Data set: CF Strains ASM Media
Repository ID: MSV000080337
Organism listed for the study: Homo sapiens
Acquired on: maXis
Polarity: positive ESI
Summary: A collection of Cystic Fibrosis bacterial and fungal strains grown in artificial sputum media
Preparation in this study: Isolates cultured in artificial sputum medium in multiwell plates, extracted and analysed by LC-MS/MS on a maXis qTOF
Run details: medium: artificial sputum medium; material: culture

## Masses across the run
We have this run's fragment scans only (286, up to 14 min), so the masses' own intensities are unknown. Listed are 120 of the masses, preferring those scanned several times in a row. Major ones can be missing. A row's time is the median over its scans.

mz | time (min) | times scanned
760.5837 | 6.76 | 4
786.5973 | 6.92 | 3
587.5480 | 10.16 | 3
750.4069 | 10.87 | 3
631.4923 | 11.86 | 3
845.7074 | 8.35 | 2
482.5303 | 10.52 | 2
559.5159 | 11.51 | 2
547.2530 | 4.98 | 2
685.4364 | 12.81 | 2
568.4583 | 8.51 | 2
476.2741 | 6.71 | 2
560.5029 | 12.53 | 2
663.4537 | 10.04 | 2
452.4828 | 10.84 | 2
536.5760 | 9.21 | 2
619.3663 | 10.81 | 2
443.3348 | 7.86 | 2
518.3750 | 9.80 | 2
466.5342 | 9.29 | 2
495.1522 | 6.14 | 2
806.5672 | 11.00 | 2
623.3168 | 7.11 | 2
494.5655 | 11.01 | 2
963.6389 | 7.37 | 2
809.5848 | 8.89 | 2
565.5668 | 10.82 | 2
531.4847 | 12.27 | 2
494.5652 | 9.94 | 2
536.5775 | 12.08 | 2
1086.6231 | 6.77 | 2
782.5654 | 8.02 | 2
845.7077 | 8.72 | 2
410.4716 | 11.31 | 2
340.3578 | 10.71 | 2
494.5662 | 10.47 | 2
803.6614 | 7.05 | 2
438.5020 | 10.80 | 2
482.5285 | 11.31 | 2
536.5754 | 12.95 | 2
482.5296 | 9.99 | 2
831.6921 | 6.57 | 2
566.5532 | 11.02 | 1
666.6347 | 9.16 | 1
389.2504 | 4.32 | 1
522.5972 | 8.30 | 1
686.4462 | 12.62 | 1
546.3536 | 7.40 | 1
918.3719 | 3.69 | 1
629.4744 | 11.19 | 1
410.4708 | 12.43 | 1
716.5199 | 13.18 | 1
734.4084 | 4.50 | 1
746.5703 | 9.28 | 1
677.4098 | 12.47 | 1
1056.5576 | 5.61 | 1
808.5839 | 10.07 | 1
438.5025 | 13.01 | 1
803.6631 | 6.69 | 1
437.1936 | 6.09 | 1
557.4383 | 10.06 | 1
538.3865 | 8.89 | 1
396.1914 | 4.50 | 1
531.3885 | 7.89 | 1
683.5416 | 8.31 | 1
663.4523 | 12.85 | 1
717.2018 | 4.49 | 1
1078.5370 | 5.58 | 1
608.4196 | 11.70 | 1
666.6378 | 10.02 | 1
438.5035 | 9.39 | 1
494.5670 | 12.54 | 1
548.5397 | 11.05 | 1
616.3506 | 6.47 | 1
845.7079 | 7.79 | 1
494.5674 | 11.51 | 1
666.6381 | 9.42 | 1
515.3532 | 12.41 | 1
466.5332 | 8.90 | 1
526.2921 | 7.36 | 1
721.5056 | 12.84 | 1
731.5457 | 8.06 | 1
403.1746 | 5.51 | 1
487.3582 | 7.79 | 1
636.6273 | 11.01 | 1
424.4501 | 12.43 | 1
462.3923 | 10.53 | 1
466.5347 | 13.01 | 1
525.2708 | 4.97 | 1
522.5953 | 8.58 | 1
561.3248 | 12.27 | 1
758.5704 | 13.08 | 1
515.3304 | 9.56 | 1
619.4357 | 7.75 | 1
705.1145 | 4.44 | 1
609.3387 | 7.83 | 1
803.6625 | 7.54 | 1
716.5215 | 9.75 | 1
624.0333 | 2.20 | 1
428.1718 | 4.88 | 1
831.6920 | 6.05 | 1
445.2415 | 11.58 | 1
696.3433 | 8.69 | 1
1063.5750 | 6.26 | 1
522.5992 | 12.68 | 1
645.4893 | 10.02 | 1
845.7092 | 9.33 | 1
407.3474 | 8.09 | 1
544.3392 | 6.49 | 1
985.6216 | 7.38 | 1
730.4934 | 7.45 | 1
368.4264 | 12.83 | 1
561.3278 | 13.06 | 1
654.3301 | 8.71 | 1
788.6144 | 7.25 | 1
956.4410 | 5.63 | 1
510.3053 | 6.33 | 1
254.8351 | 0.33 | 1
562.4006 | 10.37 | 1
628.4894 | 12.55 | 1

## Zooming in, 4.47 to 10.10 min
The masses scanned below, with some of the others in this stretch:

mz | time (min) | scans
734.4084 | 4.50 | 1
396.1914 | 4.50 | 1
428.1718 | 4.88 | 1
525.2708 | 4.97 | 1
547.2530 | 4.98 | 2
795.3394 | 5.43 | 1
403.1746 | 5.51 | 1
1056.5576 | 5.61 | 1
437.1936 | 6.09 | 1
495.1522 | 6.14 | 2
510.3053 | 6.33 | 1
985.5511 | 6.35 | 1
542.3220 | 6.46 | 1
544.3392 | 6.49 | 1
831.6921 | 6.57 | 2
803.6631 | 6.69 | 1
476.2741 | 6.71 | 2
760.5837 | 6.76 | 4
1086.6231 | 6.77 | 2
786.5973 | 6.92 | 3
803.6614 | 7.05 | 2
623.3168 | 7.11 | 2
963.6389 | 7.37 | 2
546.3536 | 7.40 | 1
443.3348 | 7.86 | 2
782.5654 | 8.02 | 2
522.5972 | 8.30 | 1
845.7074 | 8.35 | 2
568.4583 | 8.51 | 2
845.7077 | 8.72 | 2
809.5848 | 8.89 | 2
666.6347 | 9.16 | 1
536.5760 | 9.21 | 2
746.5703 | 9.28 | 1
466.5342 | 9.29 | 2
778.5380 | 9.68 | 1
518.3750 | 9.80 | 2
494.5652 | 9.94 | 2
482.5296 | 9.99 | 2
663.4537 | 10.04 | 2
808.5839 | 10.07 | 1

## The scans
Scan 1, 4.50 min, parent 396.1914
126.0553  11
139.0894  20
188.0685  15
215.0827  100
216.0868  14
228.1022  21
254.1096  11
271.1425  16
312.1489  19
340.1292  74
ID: Ion formula probably C22H26N3O4+. (p = 0.57).
Fragment ions: 340.1292: C18H18N3O4+ (C4H8 lost); 312.1489: C21H18N3+; 271.1425: C16H19N2O2+; 228.1022: C14H14NO2+; 215.0827: C12H11N2O2+; 126.0553: C6H8NO2+
Chance of each structure for C22H25N3O4 [M+H]+: Spirotryprostatin A, COc1ccc2c(c1)N=C(O)C21CC2C(=O)N3CCCC3C(=O)N2C1C=C(C)C, p=0.38; not listed, p=0.62

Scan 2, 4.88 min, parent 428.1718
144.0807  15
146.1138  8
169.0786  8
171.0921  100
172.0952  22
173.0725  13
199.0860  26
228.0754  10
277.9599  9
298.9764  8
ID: Ion formula C24H22N5O3+; adduct and structure open. (p = 0.99). Likely class: Diazanaphthalenes.
Fragment ions: 228.0754: C12H10N3O2+; 199.0860: C12H11N2O+; 173.0725: C10H9N2O+; 171.0921: C11H11N2+; 144.0807: C10H10N+

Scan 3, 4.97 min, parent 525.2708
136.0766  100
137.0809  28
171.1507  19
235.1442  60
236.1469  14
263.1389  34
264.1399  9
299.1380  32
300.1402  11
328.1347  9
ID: Small ions: 171.1507 C9H19N2O+, 136.0766 C8H10NO+. Commonly read as 136.0766 (tyrosine immonium), though other structures fit.

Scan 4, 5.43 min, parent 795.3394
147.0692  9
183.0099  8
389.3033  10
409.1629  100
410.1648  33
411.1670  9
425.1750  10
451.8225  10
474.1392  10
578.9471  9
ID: Ion formula probably C44H52NaO12+. This ion alone may not settle the call. (p = 0.51)

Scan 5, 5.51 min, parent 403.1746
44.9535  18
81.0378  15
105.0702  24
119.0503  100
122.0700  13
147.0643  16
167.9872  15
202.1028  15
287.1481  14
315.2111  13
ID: Ion formula probably C22H27O7+.

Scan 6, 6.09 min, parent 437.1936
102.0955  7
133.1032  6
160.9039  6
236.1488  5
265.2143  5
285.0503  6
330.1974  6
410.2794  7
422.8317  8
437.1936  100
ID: Ion formula probably C24H30NaO6+. A better scan would help confirm this.

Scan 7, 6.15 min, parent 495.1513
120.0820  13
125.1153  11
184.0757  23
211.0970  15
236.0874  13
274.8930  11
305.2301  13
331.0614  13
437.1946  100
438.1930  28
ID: Small ions: 120.0820 C8H10N+.

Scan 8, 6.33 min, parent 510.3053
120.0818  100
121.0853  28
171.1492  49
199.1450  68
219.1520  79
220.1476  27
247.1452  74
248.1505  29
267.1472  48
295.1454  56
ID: Ion formula probably C28H40N5O4+. A better scan would help confirm this. (p = 0.70).
Fragment ions: 295.1454: C18H19N2O2+; 247.1452: C14H19N2O2+; 199.1450: C10H19N2O2+; 171.1492: C9H19N2O+; 120.0818: C8H10N+

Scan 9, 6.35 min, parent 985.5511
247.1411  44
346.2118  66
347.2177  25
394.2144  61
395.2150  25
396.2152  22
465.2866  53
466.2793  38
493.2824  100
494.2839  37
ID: Unassigned.

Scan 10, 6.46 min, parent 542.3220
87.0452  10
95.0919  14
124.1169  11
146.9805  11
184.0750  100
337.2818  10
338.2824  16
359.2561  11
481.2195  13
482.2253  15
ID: A weak lead: LPC 20:5, C28H48NO7P, [M+H]+. (p = 0.57).
Fragment ions: 359.2561: C23H35O3+; 184.0750: C12H10NO+; 87.0452: C4H7O2+

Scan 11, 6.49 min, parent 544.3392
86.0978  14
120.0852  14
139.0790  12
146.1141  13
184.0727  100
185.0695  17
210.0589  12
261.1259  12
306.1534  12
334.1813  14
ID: Ion formula probably C28H51NO7P+. (p = 0.81). Likely class: Glycerophospholipids.
Fragment ions: 184.0727: C5H15NO4P+; 86.0978: C5H12N+

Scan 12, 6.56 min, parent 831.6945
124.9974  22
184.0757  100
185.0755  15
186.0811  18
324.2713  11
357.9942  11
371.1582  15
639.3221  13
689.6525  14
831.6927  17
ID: Ion formula probably C47H96N2O7P+.
Fragment ions: 831.6927: precursor; 324.2713: C23H34N+; 184.0757: C12H10NO+; 124.9974: C4HN2O3+

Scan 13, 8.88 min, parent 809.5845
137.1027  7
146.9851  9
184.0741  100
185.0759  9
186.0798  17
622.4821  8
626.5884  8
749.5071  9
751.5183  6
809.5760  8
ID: Ion formula probably C45H82N2O8P+.
Fragment ions: 809.5760: precursor; 749.5071: C43H74O8P+ (C2H8N2 lost); 626.5884: C42H76NO2+; 622.4821: C33H69NO7P+; 184.0741: C5H15NO4P+; 146.9851: C4H4O4P+

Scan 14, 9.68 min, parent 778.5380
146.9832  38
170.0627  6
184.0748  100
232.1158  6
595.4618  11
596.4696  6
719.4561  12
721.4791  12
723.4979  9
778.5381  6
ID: C44H77NO8P+; most likely C44H76NO8P as [M+H]+. No structure assigned. (p = 0.92). Likely class: Glycerophospholipids.
Fragment ions: 778.5381: precursor; 723.4979: C41H72O8P+ (C3H5N lost); 721.4791: C41H70O8P+ (C3H7N lost); 146.9832: C4H4O4P+

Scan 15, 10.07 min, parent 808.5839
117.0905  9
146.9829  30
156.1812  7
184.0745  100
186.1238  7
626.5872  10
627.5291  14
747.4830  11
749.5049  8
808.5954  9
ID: Probably PC 38:5, C46H82NO8P, as [M+H]+. (p = 0.74).
Fragment ions: 626.5872: C42H76NO2+; 146.9829: C4H4O4P+; 117.0905: C6H13O2+

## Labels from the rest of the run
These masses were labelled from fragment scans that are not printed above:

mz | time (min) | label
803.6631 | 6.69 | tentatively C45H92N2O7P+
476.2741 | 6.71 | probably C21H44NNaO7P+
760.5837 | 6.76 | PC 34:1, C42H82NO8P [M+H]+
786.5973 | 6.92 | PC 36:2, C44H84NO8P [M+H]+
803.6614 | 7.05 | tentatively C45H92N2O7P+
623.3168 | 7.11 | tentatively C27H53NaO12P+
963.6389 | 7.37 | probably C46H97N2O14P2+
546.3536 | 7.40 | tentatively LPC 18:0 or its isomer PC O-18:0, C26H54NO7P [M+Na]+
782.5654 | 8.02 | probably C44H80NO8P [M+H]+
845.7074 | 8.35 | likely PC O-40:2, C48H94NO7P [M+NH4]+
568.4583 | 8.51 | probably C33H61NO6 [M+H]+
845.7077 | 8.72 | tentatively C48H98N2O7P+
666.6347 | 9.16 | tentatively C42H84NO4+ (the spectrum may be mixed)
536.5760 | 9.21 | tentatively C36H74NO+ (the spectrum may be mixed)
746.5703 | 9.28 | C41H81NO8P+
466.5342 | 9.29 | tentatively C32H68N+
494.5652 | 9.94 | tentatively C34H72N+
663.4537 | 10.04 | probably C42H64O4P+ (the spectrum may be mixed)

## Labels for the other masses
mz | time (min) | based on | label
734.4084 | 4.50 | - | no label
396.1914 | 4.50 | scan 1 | tentatively C22H26N3O4+
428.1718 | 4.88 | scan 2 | C24H22N5O3+
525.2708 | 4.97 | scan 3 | no label
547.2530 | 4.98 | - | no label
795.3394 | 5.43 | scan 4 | tentatively C44H52NaO12+
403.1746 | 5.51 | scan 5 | tentatively C22H27O7+
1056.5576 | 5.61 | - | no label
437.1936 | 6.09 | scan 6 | tentatively C24H30NaO6+
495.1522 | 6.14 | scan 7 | no label
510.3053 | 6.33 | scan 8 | tentatively C28H40N5O4+
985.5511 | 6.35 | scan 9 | no label
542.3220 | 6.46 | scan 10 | tentatively LPC 20:5, C28H48NO7P [M+H]+
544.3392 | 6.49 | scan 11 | tentatively C28H51NO7P+
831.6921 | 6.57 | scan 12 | tentatively C47H96N2O7P+
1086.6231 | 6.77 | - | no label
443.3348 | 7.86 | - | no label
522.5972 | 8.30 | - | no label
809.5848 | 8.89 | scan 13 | tentatively C45H82N2O8P+
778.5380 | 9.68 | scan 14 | probably C44H76NO8P [M+H]+
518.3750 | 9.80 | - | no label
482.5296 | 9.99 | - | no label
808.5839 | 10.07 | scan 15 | likely PC 38:5, C46H82NO8P [M+H]+